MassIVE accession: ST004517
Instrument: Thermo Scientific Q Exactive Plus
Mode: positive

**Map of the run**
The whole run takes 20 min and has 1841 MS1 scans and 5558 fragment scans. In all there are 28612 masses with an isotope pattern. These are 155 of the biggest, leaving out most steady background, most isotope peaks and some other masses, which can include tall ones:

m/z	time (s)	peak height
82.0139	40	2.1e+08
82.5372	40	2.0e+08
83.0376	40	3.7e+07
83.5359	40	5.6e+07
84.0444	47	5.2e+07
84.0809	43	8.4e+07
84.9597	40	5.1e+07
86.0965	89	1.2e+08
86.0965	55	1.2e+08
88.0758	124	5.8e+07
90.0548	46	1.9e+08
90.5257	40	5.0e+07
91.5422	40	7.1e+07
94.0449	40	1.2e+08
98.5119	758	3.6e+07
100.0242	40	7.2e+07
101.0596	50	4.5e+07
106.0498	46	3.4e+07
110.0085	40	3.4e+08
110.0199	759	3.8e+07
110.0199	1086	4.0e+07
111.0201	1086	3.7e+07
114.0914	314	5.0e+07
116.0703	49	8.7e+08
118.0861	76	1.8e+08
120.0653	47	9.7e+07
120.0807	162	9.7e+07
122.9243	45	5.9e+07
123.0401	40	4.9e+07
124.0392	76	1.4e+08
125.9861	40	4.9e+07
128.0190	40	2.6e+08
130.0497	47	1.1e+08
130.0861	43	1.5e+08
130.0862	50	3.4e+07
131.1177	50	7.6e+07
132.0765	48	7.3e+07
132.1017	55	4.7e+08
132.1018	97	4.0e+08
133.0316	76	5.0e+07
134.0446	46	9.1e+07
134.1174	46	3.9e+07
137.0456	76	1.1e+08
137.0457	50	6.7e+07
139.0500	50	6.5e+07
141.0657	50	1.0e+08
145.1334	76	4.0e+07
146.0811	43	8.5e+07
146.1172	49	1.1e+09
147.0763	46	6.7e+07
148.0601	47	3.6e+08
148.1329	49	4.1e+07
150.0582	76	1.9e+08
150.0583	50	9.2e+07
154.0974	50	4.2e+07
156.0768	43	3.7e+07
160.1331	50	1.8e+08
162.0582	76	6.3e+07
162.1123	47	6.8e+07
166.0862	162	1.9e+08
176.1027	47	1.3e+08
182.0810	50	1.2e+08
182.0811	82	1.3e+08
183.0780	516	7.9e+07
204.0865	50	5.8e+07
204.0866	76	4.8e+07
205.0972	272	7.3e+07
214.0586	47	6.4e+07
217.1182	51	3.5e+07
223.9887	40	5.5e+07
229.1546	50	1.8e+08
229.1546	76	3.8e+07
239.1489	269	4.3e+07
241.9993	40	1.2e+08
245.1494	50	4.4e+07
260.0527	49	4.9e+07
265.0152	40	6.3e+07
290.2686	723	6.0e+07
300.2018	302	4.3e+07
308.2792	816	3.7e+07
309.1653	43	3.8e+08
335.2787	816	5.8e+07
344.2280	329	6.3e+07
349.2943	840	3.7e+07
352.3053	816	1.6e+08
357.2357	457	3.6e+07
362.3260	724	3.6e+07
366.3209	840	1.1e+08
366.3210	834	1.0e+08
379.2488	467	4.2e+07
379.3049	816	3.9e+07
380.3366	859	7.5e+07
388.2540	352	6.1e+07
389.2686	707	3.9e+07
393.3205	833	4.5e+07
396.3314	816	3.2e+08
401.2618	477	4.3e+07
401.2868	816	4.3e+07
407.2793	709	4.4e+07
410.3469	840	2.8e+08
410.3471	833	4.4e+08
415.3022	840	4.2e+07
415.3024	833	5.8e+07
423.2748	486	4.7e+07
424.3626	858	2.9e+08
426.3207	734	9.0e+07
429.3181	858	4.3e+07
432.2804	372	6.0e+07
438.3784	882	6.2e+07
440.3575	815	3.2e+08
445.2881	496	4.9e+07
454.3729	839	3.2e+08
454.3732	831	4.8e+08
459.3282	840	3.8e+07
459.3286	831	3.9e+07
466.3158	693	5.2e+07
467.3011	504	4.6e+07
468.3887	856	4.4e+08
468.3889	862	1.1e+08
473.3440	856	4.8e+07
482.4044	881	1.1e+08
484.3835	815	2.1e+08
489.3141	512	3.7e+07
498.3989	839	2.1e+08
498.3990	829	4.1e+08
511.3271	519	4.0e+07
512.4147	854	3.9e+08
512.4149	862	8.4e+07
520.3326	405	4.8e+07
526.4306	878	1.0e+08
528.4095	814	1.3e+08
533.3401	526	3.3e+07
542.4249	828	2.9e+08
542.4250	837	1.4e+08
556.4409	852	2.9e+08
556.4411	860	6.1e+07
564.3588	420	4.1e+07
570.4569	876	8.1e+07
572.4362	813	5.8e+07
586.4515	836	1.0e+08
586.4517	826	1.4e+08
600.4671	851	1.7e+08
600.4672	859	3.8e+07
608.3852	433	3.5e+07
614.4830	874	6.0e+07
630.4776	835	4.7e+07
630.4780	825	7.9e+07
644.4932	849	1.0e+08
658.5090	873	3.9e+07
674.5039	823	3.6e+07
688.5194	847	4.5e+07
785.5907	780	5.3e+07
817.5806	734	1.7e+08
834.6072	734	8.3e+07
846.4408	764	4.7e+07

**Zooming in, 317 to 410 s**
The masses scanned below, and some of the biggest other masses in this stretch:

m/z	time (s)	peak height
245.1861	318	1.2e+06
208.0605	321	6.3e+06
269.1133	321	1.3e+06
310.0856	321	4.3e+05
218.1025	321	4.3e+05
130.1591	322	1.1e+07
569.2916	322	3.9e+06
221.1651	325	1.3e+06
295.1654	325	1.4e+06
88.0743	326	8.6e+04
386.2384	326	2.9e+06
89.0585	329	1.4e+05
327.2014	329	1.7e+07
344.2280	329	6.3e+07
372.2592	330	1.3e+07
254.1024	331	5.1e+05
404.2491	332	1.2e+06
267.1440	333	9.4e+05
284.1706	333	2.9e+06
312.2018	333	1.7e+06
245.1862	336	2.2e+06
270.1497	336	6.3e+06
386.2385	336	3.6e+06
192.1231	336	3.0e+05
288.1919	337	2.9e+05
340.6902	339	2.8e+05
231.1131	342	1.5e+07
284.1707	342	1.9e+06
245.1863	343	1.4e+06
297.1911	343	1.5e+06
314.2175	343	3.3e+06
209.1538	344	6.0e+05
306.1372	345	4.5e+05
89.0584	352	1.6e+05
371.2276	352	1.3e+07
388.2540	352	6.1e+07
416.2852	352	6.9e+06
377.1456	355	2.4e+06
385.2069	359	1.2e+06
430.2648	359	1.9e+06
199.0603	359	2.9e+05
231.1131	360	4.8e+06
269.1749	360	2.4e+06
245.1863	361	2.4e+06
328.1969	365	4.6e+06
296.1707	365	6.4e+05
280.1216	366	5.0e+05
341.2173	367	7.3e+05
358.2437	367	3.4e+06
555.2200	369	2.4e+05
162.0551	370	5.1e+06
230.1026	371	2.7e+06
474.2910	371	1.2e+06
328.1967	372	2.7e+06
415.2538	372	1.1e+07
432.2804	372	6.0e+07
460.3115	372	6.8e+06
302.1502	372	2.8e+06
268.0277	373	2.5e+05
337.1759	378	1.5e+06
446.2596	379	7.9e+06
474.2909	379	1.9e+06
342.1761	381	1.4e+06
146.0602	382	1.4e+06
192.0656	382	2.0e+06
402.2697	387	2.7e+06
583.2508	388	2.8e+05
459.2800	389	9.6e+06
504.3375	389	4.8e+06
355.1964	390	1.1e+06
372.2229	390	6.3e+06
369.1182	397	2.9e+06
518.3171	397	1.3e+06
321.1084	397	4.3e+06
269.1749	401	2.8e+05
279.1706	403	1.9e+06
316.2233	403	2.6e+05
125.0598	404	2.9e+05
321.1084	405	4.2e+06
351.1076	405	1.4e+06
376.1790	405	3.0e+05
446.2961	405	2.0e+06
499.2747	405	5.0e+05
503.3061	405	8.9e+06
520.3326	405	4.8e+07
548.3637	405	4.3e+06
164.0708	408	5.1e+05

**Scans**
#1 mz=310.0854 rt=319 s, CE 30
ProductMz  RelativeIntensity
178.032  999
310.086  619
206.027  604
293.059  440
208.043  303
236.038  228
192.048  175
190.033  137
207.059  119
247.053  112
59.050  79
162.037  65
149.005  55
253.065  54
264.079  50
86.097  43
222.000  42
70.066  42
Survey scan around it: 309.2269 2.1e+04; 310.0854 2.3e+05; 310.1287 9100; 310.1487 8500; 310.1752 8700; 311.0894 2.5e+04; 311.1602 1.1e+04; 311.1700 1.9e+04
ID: Ion C13H16N3O4S+, likely [M+H]+ of C13H15N3O4S; structure open. Class: Carboxylic acids and derivatives.
Ranked candidates for C13H15N3O4S [M+H]+: NC(Cc1cc(O)c2c(c1)SCC=N2)C(=O)NCC(=O)O (in silico), p=12%; CNC(=O)C1=Nc2c(O)cc(CC(N)C(=O)O)cc2SC1 (in silico), p=5%; something else, p=83%
Peaks: 310.086: C13H16N3O4S+ (precursor); 293.059: C13H13N2O4S+ loss of NH3; 264.079: C12H14N3O2S+ loss of CH2O2; 253.065: C11H13N2O3S+ loss of C2H3NO; 247.053: C12H11N2O2S+ loss of CH5NO2; 236.038: C11H10NO3S+ loss of C2H6N2O; 208.043: C10H10NO2S+ loss of C3H6N2O2; 207.059: C10H11N2OS+ loss of C3H5NO3; 206.027: C10H8NO2S+ loss of C3H8N2O2; 192.048: C10H10NOS+ loss of C3H6N2O3; 190.033: C10H8NOS+ loss of C3H8N2O3; 178.032: C9H8NOS+ loss of C4H8N2O3; 162.037: C9H8NS+ loss of C4H8N2O4; 149.005: C8H5OS+ loss of C5H11N3O3; 86.097: C5H12N+; 70.066: C4H8N+; 59.050: C3H7O+

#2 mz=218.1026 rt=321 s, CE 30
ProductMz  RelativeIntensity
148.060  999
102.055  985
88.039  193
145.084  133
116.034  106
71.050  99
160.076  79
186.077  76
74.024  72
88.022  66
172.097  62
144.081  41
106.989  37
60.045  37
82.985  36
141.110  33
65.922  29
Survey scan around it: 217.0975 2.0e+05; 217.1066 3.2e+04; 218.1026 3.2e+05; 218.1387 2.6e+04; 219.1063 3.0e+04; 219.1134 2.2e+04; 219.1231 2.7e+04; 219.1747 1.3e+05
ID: The ion is C9H16NO5+. Class: Carboxylic acids and derivatives.
Peaks: 186.077: C8H12NO4+ loss of CH4O; 172.097: C8H14NO3+ loss of CH2O2; 148.060: C5H10NO4+ loss of C4H6O; 116.034: C4H6NO3+ loss of C5H10O2; 102.055: C4H8NO2+ loss of C5H8O3; 88.039: C3H6NO2+ loss of C6H10O3; 74.024: C2H4NO2+ loss of C7H12O3; 71.050: C4H7O+ loss of C5H9NO4

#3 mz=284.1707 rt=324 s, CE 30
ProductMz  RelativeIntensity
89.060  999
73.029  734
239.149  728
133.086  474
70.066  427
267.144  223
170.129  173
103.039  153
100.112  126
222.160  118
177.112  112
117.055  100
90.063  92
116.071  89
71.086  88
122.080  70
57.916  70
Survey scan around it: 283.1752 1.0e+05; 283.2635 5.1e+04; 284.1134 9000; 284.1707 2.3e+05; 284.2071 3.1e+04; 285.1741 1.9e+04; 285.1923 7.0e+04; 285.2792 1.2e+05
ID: The ion is C11H26NO7+.
Peaks: 267.144: C11H23O7+ loss of NH3; 239.149: C10H23O6+ loss of CH3NO; 177.112: C8H17O4+ loss of C3H9NO3; 117.055: C5H9O3+; 103.039: C4H7O3+; 89.060: C4H9O2+ loss of C7H17NO5; 73.029: C3H5O2+; 71.086: C5H11+

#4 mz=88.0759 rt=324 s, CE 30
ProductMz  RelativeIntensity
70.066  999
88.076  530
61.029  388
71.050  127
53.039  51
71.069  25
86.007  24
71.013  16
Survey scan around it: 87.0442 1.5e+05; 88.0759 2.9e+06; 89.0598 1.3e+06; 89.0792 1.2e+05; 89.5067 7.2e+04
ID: Ion C4H10NO+, likely [M+H]+ of C4H9NO; structure open.
Ranked candidates for C4H9NO [M+H]+: 3-iminobutan-2-ol, CC(=N)C(C)O, p=13%; 4-iminobutan-2-ol, CC(O)CC=N, p=8%; 4-iminobutan-1-ol, N=CCCCO, p=5%; something else, p=74%
Peaks: 88.076: C4H10NO+ (precursor); 71.050: C4H7O+ loss of NH3; 70.066: C4H8N+ loss of H2O; 53.039: C4H5+ loss of H2O + NH3

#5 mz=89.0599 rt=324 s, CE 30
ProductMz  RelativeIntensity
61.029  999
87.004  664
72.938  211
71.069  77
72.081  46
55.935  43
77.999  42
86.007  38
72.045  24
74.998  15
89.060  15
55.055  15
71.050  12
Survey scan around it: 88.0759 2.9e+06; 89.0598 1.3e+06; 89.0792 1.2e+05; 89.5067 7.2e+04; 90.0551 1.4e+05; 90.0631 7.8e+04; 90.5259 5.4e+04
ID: The ion is C4H9O2+. May be an in-source fragment.
Peaks: 89.060: C4H9O2+ (precursor); 61.029: C2H5O2+ loss of C2H4

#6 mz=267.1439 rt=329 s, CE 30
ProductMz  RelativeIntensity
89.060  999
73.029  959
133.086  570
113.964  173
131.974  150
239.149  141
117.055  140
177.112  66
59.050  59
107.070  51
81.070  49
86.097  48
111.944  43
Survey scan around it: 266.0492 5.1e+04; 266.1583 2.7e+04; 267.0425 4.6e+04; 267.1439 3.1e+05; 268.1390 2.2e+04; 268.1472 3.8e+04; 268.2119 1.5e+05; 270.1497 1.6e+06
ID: Comes out with scan 3, whose fragments include this mass, so it may be a piece broken off in the ion source. Going by this scan only: Ion C11H23O7+, likely [M+H]+ of C11H22O7; structure open. Class: Carboxylic acids and derivatives.
Ranked candidates for C11H22O7 [M+H]+: O=COCCOCCOCCOCCOCCO (in silico), p=22%; something else, p=78%
Peaks: 239.149: C10H23O6+ loss of CO; 177.112: C8H17O4+ loss of C3H6O3; 117.055: C5H9O3+ loss of C6H14O4; 107.070: C4H11O3+ loss of C7H12O4; 89.060: C4H9O2+ loss of C7H14O5; 81.070: C6H9+; 73.029: C3H5O2+ loss of C8H18O5; 59.050: C3H7O+

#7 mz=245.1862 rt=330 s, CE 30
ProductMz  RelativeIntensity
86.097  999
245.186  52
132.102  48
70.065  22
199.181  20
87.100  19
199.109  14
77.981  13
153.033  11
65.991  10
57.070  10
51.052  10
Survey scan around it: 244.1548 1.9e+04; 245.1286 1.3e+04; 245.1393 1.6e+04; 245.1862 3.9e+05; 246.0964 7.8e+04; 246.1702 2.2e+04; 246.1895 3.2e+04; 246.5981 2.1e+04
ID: The ion is C12H25N2O3+. Class: Carboxylic acids and derivatives.
Peaks: 245.186: C12H25N2O3+ (precursor); 132.102: C6H14NO2+ loss of C6H11NO; 86.097: C5H12N+ loss of C7H13NO3

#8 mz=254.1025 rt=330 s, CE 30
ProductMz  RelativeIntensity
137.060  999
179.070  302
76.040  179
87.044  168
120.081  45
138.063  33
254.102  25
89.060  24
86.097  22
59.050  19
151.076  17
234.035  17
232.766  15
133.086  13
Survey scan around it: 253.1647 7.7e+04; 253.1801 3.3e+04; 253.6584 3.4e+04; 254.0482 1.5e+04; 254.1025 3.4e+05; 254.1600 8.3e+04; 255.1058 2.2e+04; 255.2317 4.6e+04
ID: The ion is C12H16NO5+. Class: Carboxylic acids and derivatives.
Peaks: 254.102: C12H16NO5+ (precursor); 179.070: C10H11O3+ loss of C2H5NO2; 137.060: C8H9O2+ loss of C4H7NO3; 120.081: C8H10N+ loss of C4H6O5; 87.044: C4H7O2+ loss of C8H9NO3; 76.040: C2H6NO2+ loss of C10H10O3

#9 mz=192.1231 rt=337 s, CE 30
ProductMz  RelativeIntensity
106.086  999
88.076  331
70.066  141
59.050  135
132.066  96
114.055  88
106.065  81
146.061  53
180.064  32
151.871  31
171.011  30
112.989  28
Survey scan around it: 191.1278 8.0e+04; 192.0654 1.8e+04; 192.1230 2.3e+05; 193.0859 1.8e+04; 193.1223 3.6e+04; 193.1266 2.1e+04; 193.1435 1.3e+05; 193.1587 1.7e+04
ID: Ion C8H18NO4+, likely [M+H]+ of C8H17NO4; structure open.
Peaks: 132.066: C5H10NO3+ loss of C3H8O; 114.055: C5H8NO2+; 106.086: C4H12NO2+ loss of C4H6O2; 106.065: C7H8N+; 88.076: C4H10NO+ loss of C4H8O3; 70.066: C4H8N+ loss of C4H10O4; 59.050: C3H7O+ loss of C5H11NO3

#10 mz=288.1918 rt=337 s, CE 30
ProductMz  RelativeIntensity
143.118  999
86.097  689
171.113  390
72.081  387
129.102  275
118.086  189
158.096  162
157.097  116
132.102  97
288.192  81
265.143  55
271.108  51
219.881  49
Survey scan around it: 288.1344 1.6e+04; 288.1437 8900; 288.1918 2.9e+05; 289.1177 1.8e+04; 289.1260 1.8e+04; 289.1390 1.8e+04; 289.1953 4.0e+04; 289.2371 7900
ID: Ion C13H26N3O4+, likely [M+H]+ of C13H25N3O4; structure open.
Ranked candidates for C13H25N3O4 [M+H]+: Gly-Ile-Val, CCC(C)C(NC(=O)CN)C(=O)NC(C(=O)O)C(C)C, p=23%; Gly-Leu-Val, CC(C)CC(NC(=O)CN)C(=O)NC(C(=O)O)C(C)C, p=7%; something else, p=70%
Peaks: 288.192: C13H26N3O4+ (precursor); 171.113: C8H15N2O2+ loss of C5H11NO2; 158.096: C11H12N+; 157.097: C7H13N2O2+ loss of C6H13NO2; 143.118: C7H15N2O+ loss of C6H11NO3; 132.102: C6H14NO2+ loss of C7H12N2O2; 129.102: C6H13N2O+ loss of C7H13NO3; 118.086: C5H12NO2+ loss of C8H14N2O2; 86.097: C5H12N+; 72.081: C4H10N+

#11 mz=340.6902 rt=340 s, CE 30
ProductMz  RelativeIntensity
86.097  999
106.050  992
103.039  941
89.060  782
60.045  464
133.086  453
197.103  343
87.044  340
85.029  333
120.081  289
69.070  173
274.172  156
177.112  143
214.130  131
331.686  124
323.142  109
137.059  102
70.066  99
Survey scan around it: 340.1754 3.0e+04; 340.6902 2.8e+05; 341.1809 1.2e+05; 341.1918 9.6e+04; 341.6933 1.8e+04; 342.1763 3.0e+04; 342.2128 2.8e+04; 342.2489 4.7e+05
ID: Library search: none. No formula scored well. Fragments with one fitting formula: 120.081 C8H10N+, 106.050 C3H8NO3+, 103.039 C4H7O3+, 89.060 C4H9O2+, 87.044 C4H7O2+, 86.097 C5H12N+, 85.029 C4H5O2+, 70.066 C4H8N+, 69.070 C5H9+, 60.045 C2H6NO+. Commonly read as 120.081 (phenylalanine immonium), 89.060 (polyethylene glycol unit), 86.097 (leucine or isoleucine immonium), though other structures fit. The spectrum may be mixed.

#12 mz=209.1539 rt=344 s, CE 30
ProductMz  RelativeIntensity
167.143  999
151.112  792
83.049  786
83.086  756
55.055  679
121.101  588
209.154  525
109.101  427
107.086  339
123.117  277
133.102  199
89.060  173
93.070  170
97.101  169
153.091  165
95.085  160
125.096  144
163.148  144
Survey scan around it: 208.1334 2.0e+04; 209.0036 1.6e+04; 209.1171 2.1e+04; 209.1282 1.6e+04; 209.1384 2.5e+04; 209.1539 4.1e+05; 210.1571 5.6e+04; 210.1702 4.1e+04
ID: The ion is C13H21O2+.
Peaks: 209.154: C13H21O2+ (precursor); 167.143: C11H19O+ loss of C2H2O; 163.148: C12H19+ loss of CH2O2; 153.091: C9H13O2+ loss of C4H8; 151.112: C10H15O+ loss of C3H6O; 125.096: C8H13O+ loss of C5H8O; 123.117: C9H15+ loss of C4H6O2; 121.101: C9H13+ loss of C4H8O2; 109.101: C8H13+ loss of C5H8O2; 107.086: C8H11+ loss of C5H10O2; 97.101: C7H13+ loss of C6H8O2; 95.085: C7H11+ loss of C6H10O2; 93.070: C7H9+ loss of C6H12O2; 83.086: C6H11+ loss of C7H10O2; 83.049: C5H7O+ loss of C8H14O; 55.055: C4H7+ loss of C9H14O2

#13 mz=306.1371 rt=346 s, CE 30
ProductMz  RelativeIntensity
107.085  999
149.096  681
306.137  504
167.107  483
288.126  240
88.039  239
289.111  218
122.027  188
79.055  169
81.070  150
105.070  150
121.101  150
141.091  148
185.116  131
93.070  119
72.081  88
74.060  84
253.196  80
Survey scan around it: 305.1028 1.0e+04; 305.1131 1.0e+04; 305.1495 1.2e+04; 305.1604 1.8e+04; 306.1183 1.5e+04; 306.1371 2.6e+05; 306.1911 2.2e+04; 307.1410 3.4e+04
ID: Ion C13H24NO5S+, likely [M+H]+ of C13H23NO5S; structure open. Class: Carboxylic acids and derivatives.
Peaks: 306.137: C13H24NO5S+ (precursor); 289.111: C13H21O5S+ loss of NH3; 288.126: C13H22NO4S+ loss of H2O; 167.107: C10H15O2+ loss of C3H9NO3S; 149.096: C10H13O+; 141.091: C8H13O2+ loss of C5H11NO3S; 122.027: C3H8NO2S+ loss of C10H16O3; 121.101: C9H13+ loss of C4H11NO5S; 107.085: C8H11+ loss of C5H13NO5S; 105.070: C8H9+; 93.070: C7H9+; 88.039: C3H6NO2+; 81.070: C6H9+; 79.055: C6H7+; 74.060: C3H8NO+; 72.081: C4H10N+

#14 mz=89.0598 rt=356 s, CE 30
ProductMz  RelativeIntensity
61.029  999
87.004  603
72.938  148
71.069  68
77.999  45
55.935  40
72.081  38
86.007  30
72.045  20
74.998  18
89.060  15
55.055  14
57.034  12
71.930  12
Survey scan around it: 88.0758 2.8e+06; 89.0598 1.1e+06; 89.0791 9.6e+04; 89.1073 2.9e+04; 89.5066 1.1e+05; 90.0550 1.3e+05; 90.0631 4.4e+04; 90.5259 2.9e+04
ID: The ion is C4H9O2+. May be an in-source fragment.
Peaks: 89.060: C4H9O2+ (precursor); 61.029: C2H5O2+ loss of C2H4

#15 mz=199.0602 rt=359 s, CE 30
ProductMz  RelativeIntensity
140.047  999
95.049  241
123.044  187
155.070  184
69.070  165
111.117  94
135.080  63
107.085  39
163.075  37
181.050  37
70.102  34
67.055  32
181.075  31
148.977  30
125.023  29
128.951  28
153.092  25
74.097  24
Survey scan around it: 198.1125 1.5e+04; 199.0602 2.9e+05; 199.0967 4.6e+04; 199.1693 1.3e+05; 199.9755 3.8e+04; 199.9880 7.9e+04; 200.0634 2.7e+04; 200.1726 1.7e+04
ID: [M+H]+ of C9H10O5. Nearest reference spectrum Syringic acid, COc1cc(C(=O)O)cc(OC)c1O; the fit is partial, so an isomer is as likely. Class: Benzene and substituted derivatives.
Peaks: 181.050: C9H9O4+ loss of H2O; 155.070: C8H11O3+ loss of CO2; 140.047: C7H8O3+•; 125.023: C6H5O3+ loss of C3H6O2; 123.044: C7H7O2+ loss of C2H4O3; 95.049: C6H7O+ loss of C3H4O4; 67.055: C5H7+ loss of C4H4O5

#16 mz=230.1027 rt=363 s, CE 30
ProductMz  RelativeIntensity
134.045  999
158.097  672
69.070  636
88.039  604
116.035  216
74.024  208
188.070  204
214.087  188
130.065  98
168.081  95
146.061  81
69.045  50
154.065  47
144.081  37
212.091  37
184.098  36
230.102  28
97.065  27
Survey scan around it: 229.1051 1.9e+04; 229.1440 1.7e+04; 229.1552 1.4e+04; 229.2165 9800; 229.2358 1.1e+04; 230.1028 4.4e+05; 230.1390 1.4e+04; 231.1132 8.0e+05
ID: Ion C10H16NO5+, likely [M+H]+ of C10H15NO5; structure open. Class: Carboxylic acids and derivatives.
Ranked candidates for C10H15NO5 [M+H]+: 2-(cyclopentanecarbonylamino)butanedioic acid, O=C(O)CC(NC(=O)C1CCCC1)C(=O)O, p=12%; CCCC=CC(=O)NC(CC(=O)O)C(=O)O (in silico), p=11%; something else, p=77%
Peaks: 230.102: C10H16NO5+ (precursor); 146.061: C9H8NO+; 134.045: C4H8NO4+ loss of C6H8O; 130.065: C9H8N+; 116.035: C4H6NO3+ loss of C6H10O2; 88.039: C3H6NO2+ loss of C7H10O3; 74.024: C2H4NO2+ loss of C8H12O3; 69.070: C5H9+ loss of C5H7NO5

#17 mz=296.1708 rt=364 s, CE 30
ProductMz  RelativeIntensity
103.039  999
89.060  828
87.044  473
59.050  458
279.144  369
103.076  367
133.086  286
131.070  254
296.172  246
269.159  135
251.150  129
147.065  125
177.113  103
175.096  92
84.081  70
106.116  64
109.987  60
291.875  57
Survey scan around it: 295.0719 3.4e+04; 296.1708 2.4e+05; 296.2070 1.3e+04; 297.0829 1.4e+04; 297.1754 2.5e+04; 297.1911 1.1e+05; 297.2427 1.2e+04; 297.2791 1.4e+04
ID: The ion is C12H26NO7+.
Peaks: 296.172: C12H26NO7+ (precursor); 279.144: C12H23O7+ loss of NH3; 269.159: C11H25O7+ loss of HCN; 251.150: C11H23O6+ loss of CH3NO; 177.113: C8H17O4+ loss of C4H9NO3; 175.096: C8H15O4+ loss of C4H11NO3; 147.065: C6H11O4+ loss of C6H15NO3; 131.070: C6H11O3+ loss of C6H15NO4; 103.076: C5H11O2+ loss of C7H15NO5; 103.039: C4H7O3+ loss of C8H19NO4; 89.060: C4H9O2+; 87.044: C4H7O2+; 59.050: C3H7O+

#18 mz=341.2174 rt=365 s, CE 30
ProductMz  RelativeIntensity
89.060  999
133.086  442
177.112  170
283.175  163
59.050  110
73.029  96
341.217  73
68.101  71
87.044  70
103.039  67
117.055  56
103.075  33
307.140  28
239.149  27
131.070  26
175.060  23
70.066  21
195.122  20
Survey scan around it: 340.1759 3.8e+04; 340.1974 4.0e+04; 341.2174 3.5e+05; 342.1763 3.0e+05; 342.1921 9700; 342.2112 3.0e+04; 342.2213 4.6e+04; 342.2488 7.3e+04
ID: Ion C15H33O8+, likely [M+H]+ of C15H32O8; structure open. Class: Organooxygen compounds.
Ranked candidates for C15H32O8 [M+H]+: CC(O)COCCOCCOCCOCCOCCOCCO, p=26%; COCCOCCOCCOCCOCCOCCOCCO, p=21%; OCCCOCCOCCOCCOCCOCCOCCO, p=10%; CC(CO)OCCOCCOCCOCCOCCOCCO (in silico), p=8%; something else, p=35%
Peaks: 341.217: C15H33O8+ (precursor); 283.175: C12H27O7+ loss of C3H6O; 177.112: C8H17O4+ loss of C7H16O4; 117.055: C5H9O3+; 103.039: C4H7O3+; 89.060: C4H9O2+; 87.044: C4H7O2+; 73.029: C3H5O2+; 59.050: C3H7O+

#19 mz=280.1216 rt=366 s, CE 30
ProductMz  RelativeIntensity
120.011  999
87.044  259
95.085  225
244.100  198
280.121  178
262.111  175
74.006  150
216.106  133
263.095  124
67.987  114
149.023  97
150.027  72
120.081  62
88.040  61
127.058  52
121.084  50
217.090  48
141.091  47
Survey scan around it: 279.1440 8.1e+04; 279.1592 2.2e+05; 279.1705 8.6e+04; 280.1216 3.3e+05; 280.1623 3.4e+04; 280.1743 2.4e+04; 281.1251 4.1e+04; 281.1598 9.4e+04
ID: Ion C11H22NO5S+, likely [M+H]+ of C11H21NO5S; structure open. Class: Carboxylic acids and derivatives.
Ranked candidates for C11H21NO5S [M+H]+: CCCCCC(O)C(SCC(N)C(=O)O)C(=O)O (in silico), p=15%; something else, p=85%
Peaks: 280.121: C11H22NO5S+ (precursor); 263.095: C11H19O5S+ loss of NH3; 262.111: C11H20NO4S+ loss of H2O; 244.100: C11H18NO3S+ loss of 2 H2O; 217.090: C10H17O3S+ loss of CH5NO2; 216.106: C10H18NO2S+ loss of CH2O2 + H2O; 149.023: C8H5O3+; 141.091: C8H13O2+ loss of C3H9NO3S; 127.058: C7H11S+ loss of C4H11NO5; 120.081: C8H10N+; 120.011: C3H6NO2S+ loss of C8H16O3; 95.085: C7H11+ loss of C4H11NO5S; 88.040: C3H6NO2+ loss of C8H16O3S; 87.044: C4H7O2+ loss of C7H15NO3S; 74.006: C2H4NS+

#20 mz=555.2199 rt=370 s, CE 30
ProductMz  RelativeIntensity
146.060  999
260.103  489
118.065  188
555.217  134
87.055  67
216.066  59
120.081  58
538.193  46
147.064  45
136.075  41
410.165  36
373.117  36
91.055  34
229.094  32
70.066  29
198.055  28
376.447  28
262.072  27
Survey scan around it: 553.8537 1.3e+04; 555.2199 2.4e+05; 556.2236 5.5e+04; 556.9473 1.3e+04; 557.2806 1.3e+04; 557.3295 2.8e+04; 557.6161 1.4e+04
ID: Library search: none. Ranked ion formulas (unconfirmed): C26H31N6O8+, score 0.26. Fragments with one fitting formula: 120.081 C8H10N+, 118.065 C8H8N+, 87.055 C3H7N2O+.

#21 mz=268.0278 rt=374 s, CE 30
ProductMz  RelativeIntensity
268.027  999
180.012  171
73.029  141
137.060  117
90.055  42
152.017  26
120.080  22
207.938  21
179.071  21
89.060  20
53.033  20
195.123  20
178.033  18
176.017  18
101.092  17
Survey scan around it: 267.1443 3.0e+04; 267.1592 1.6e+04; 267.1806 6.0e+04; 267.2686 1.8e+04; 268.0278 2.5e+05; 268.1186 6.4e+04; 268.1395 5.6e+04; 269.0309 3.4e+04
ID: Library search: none. Ranked ion formulas (unconfirmed): C11H10NO5S+, score 0.84. Assuming C11H10NO5S+: assigned ions: 180.012 C8H6NO2S+, 178.033 C9H8NOS+, 176.017 C9H6NOS+, 152.017 C7H6NOS+, 137.060 C8H9O2+, 120.080 C8H10N+, 73.029 C3H5O2+.

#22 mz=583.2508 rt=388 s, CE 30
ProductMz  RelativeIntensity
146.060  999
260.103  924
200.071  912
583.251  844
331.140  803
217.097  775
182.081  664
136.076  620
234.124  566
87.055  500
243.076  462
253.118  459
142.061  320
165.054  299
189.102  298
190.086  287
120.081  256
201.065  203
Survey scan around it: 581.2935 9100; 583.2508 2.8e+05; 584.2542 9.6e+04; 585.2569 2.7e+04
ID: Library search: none. No formula scored well. Fragments with one fitting formula: 142.061 C5H8N3O2+, 136.076 C8H10NO+, 120.081 C8H10N+, 87.055 C3H7N2O+. Commonly read as 136.076 (tyrosine immonium), 120.081 (phenylalanine immonium), though other structures fit.

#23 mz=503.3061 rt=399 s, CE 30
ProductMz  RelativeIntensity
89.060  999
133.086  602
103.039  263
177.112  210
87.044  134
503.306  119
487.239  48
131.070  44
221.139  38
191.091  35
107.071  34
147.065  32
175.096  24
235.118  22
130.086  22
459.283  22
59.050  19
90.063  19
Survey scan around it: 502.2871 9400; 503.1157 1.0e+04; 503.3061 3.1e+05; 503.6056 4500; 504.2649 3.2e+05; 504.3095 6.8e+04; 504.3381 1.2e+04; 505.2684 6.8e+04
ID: C22H46O12, seen as [M+H]+. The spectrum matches undecaethylene glycol, OCCOCCOCCOCCOCCOCCOCCOCCOCCOCCOCCO (MSI level 2). Compound class: Organic oxygen compounds > Organooxygen compounds.
Peaks: 503.306: C22H47O12+ (precursor); 221.139: C10H21O5+ from *CCOCCOCCOCCOCCO; 177.112: C8H17O4+ from *CCOCCOCCOCCO; 175.096: C8H15O4+; 131.070: C6H11O3+; 107.071: C4H11O3+ from *OCCOCCO; 89.060: C4H9O2+ from *CCOCCO; 87.044: C4H7O2+

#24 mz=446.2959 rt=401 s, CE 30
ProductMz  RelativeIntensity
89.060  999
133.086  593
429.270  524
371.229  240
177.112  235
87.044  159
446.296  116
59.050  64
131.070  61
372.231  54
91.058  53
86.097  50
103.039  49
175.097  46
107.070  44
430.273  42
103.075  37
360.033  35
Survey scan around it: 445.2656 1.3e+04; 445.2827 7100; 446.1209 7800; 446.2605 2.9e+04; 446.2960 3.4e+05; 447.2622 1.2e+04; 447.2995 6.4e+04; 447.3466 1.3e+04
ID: Ion C19H44NO10+, likely [M+NH4]+ of C19H40O10; structure open. Class: Organooxygen compounds.
Ranked candidates for C19H40O10 [M+NH4]+: CC(O)COCCOCCOCCOCCOCCOCCOCCOCCO, p=27%; CC(CO)OCCOCCOCCOCCOCCOCCOCCOCCO (in silico), p=9%; nonaethylene glycol monomethyl ether, COCCOCCOCCOCCOCCOCCOCCOCCOCCO, p=7%; OCCCOCCOCCOCCOCCOCCOCCOCCOCCO (in silico), p=4%; something else, p=53%
Peaks: 446.296: C19H44NO10+ (precursor); 429.270: C19H41O10+ loss of NH3; 371.229: C16H35O9+ loss of C3H9NO; 177.112: C8H17O4+; 175.097: C8H15O4+; 131.070: C6H11O3+; 107.070: C4H11O3+; 103.039: C4H7O3+; 89.060: C4H9O2+; 87.044: C4H7O2+; 59.050: C3H7O+

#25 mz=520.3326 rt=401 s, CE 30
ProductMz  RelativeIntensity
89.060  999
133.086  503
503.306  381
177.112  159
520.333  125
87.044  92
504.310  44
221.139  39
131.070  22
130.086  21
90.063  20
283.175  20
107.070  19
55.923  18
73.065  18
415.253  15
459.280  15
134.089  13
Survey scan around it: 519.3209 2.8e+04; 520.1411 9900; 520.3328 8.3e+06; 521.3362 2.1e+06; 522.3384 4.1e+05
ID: Appears at about the same time as scan 23, and the two masses fit one molecule, C22H46O12, as [M+H]+ there and [M+NH4]+ here. C22H46O12, seen as [M+NH4]+. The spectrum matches undecaethylene glycol, OCCOCCOCCOCCOCCOCCOCCOCCOCCOCCOCCO (MSI level 2). Belongs to Organooxygen compounds.
Peaks: 520.333: C22H50NO12+ (precursor); 503.306: C22H47O12+ loss of NH3; 221.139: C10H21O5+ from *CCOCCOCCOCCOCCO; 177.112: C8H17O4+ from *CCOCCOCCOCCO; 131.070: C6H11O3+; 89.060: C4H9O2+ from *CCOCCO; 87.044: C4H7O2+; 73.065: C4H9O+

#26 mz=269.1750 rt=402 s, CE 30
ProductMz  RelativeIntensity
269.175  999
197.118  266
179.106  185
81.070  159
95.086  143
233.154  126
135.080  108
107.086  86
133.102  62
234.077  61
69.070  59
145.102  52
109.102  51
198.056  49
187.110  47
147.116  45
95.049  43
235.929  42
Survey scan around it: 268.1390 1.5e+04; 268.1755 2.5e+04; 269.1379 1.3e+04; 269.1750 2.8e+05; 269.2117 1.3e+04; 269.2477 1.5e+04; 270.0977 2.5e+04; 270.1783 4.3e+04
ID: The ion is C15H25O4+.
Peaks: 269.175: C15H25O4+ (precursor); 233.154: C15H21O2+ loss of 2 H2O; 197.118: C11H17O3+ loss of C4H8O; 179.106: C11H15O2+ loss of C4H10O2; 147.116: C11H15+ loss of C4H10O4; 145.102: C11H13+; 135.080: C9H11O+ loss of C6H14O3; 109.102: C8H13+ loss of C7H12O4; 107.086: C8H11+ loss of C7H14O4; 95.086: C7H11+ loss of C8H14O4; 95.049: C6H7O+ loss of C9H18O3; 81.070: C6H9+ loss of C9H16O4; 69.070: C5H9+

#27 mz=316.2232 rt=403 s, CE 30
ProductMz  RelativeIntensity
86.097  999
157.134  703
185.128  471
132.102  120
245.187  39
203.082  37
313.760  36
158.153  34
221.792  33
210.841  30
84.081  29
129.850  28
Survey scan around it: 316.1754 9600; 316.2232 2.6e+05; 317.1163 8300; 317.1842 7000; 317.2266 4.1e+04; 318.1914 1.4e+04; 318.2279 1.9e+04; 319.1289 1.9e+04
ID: Ion C15H30N3O4+, likely [M+H]+ of C15H29N3O4; structure open.
Ranked candidates for C15H29N3O4 [M+H]+: Ala-Ile-Ile, CCC(C)C(NC(=O)C(NC(=O)C(C)N)C(C)CC)C(=O)O, p=8%; Ala-Ile-Leu, CCC(C)C(NC(=O)C(C)N)C(=O)NC(CC(C)C)C(=O)O, p=6%; Ala-Leu-Ile, CCC(C)C(NC(=O)C(CC(C)C)NC(=O)C(C)N)C(=O)O, p=5%; Ala-Leu-Leu, CC(C)CC(NC(=O)C(CC(C)C)NC(=O)C(C)N)C(=O)O, p=3%; something else, p=78%
Peaks: 185.128: C9H17N2O2+ loss of C6H13NO2; 157.134: C8H17N2O+ loss of C7H13NO3; 132.102: C6H14NO2+ loss of C9H16N2O2; 86.097: C5H12N+

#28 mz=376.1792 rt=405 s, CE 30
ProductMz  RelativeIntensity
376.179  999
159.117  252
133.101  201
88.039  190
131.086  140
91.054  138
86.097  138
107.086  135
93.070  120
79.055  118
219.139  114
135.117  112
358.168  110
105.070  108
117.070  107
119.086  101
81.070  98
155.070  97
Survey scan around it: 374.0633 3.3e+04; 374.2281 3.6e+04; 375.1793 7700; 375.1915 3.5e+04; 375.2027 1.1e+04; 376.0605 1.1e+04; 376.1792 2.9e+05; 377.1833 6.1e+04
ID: Tentative composition C17H30NO6S+.
Peaks: 376.179: C17H30NO6S+ (precursor); 358.168: C17H28NO5S+ loss of H2O; 219.139: C14H19O2+; 159.117: C12H15+; 155.070: C8H11O3+; 135.117: C10H15+; 131.086: C10H11+; 119.086: C9H11+; 117.070: C9H9+; 107.086: C8H11+; 105.070: C8H9+; 93.070: C7H9+; 91.054: C7H7+; 88.039: C3H6NO2+; 86.097: C5H12N+; 81.070: C6H9+; 79.055: C6H7+

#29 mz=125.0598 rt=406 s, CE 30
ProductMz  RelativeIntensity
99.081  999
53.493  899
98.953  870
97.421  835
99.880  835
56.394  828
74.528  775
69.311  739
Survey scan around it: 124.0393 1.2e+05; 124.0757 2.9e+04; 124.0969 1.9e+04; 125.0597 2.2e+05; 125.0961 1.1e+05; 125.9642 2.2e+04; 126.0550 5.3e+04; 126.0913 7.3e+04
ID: Tentative composition C7H9O2+. Some main peaks are unassigned, so the spectrum may be mixed.

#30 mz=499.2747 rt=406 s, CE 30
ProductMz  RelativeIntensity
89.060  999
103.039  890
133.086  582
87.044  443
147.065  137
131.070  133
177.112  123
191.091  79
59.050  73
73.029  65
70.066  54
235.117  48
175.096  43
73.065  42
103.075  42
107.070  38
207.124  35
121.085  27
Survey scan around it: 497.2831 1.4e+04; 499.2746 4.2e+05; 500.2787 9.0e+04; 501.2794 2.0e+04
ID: The ion is C22H43O12+.
Peaks: 235.117: C10H19O6+; 191.091: C8H15O5+; 177.112: C8H17O4+; 175.096: C8H15O4+; 147.065: C6H11O4+; 131.070: C6H11O3+; 103.075: C5H11O2+; 103.039: C4H7O3+; 89.060: C4H9O2+; 87.044: C4H7O2+; 73.065: C4H9O+; 73.029: C3H5O2+; 59.050: C3H7O+

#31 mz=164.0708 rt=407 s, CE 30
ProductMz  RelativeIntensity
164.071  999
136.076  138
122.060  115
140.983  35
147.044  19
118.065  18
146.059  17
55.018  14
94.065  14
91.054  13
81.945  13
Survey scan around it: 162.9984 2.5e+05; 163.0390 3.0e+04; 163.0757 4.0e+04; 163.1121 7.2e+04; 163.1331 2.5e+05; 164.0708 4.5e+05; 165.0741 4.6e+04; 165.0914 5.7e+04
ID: The ion is C9H10NO2+.
Peaks: 164.071: C9H10NO2+ (precursor); 147.044: C9H7O2+ loss of NH3; 136.076: C8H10NO+ loss of CO; 122.060: C7H8NO+ loss of C2H2O; 118.065: C8H8N+ loss of CH2O2; 94.065: C6H8N+ loss of C3H2O2; 91.054: C7H7+ loss of C2H3NO2; 55.018: C3H3O+ loss of C6H7NO

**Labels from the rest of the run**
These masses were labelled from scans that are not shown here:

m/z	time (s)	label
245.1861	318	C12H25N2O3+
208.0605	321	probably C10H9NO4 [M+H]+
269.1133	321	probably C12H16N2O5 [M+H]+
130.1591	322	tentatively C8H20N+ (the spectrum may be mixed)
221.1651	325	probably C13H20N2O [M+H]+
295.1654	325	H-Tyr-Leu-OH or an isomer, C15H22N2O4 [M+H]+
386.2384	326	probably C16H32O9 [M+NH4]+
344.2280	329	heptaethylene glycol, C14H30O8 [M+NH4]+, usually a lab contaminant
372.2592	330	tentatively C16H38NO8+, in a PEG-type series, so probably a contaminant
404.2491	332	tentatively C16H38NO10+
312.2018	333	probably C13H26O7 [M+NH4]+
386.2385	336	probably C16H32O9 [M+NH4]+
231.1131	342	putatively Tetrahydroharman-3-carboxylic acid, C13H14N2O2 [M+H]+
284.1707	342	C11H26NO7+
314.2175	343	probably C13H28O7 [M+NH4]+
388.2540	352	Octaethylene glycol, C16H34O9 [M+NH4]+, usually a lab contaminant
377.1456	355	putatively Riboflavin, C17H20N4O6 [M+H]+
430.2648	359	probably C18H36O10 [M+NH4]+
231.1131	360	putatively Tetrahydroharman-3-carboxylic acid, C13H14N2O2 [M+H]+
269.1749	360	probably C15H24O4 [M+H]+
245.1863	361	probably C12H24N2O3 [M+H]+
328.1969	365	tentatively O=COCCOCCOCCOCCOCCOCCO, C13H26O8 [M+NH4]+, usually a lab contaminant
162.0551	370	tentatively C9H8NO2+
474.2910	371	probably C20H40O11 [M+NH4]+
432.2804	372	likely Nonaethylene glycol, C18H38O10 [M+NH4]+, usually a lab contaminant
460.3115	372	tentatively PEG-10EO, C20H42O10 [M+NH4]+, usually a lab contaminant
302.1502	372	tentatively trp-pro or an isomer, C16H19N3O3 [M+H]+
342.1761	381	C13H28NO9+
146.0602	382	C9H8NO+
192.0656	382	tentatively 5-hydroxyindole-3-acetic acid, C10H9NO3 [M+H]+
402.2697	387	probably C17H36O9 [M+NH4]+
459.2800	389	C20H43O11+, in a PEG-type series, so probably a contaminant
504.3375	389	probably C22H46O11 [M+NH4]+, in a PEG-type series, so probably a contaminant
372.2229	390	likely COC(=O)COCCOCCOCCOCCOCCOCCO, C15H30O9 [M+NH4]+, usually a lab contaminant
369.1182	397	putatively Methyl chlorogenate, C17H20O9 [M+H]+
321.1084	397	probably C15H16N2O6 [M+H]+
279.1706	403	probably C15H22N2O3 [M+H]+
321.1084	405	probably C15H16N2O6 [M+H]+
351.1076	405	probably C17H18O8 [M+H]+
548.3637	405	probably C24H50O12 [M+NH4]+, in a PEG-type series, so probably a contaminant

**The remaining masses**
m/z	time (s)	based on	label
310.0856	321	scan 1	probably C13H15N3O4S [M+H]+
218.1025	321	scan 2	C9H16NO5+
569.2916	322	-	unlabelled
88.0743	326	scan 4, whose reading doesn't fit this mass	unlabelled
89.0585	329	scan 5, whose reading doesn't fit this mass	unlabelled
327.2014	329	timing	probably [M+H]+ of the molecule that gives 344.2280 (heptaethylene glycol), usually a lab contaminant
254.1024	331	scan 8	C12H16NO5+
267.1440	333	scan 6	probably C11H22O7 [M+H]+
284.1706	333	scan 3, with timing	probably [M+NH4]+ of the molecule that gives 267.1440 (C11H22O7)
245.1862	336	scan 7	C12H25N2O3+
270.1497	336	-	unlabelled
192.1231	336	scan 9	probably C8H17NO4 [M+H]+
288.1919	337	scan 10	probably C13H25N3O4 [M+H]+
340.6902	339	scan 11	unlabelled
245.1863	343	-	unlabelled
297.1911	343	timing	probably [M+H]+ of the molecule that gives 314.2175 (C13H28O7)
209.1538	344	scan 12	C13H21O2+
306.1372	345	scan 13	probably C13H23NO5S [M+H]+
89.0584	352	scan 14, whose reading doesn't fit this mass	unlabelled
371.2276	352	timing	probably [M+H]+ of the molecule that gives 388.2540 (Octaethylene glycol), usually a lab contaminant
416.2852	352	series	probably an ethoxylated polymer, in a series 44.026 Da apart in neutral mass
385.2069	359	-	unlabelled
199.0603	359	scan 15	tentatively Syringic acid or an isomer, C9H10O5 [M+H]+
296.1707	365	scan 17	C12H26NO7+
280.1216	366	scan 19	probably C11H21NO5S [M+H]+
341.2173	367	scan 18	probably C15H32O8 [M+H]+
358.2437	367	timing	probably [M+NH4]+ of the molecule that gives 341.2173 (C15H32O8)
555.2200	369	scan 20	unlabelled
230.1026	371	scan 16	probably C10H15NO5 [M+H]+
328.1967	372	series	probably an ethoxylated polymer, in a series 44.026 Da apart in neutral mass
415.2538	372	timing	probably [M+H]+ of the molecule that gives 432.2804 (likely Nonaethylene glycol), usually a lab contaminant
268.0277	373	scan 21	unlabelled
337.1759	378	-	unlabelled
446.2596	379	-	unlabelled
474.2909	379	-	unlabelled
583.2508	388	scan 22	unlabelled
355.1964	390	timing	probably [M+H]+ of the molecule that gives 372.2229 (likely COC(=O)COCCOCCOCCOCCOCCOCCO), usually a lab contaminant
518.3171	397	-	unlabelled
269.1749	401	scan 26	C15H25O4+
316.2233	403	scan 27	probably C15H29N3O4 [M+H]+
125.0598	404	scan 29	tentatively C7H9O2+ (the spectrum may be mixed)
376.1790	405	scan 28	tentatively C17H30NO6S+
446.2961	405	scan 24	probably C19H40O10 [M+NH4]+
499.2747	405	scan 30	C22H43O12+
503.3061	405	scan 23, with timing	probably [M+H]+ of the molecule that gives 520.3326 (putatively undecaethylene glycol), usually a lab contaminant
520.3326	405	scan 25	putatively undecaethylene glycol, C22H46O12 [M+NH4]+, usually a lab contaminant
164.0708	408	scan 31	C9H10NO2+

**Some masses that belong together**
- At 329 s, 2 masses probably come from one molecule, heptaethylene glycol (C14H30O8), usually a lab contaminant: 344.2280 [M+NH4]+ and 327.2014 [M+H]+.
- At 333 s, 2 masses probably come from one molecule, C11H22O7: 267.1440 [M+H]+ and 284.1706 [M+NH4]+.
- At 343 s, 2 masses probably come from one molecule, C13H28O7: 314.2175 [M+NH4]+ and 297.1911 [M+H]+.
- At 352 s, 2 masses probably come from one molecule, Octaethylene glycol (C16H34O9), usually a lab contaminant: 388.2540 [M+NH4]+ and 371.2276 [M+H]+.
- At 367 s, 2 masses probably come from one molecule, C15H32O8: 341.2173 [M+H]+ and 358.2437 [M+NH4]+.
- At 372 s, 2 masses probably come from one molecule, likely Nonaethylene glycol (C18H38O10), usually a lab contaminant: 432.2804 [M+NH4]+ and 415.2538 [M+H]+.
- At 390 s, 2 masses probably come from one molecule, likely COC(=O)COCCOCCOCCOCCOCCOCCO (C15H30O9), usually a lab contaminant: 372.2229 [M+NH4]+ and 355.1964 [M+H]+.
- At 405 s, 2 masses probably come from one molecule, putatively undecaethylene glycol (C22H46O12), usually a lab contaminant: 520.3326 [M+NH4]+ and 503.3061 [M+H]+.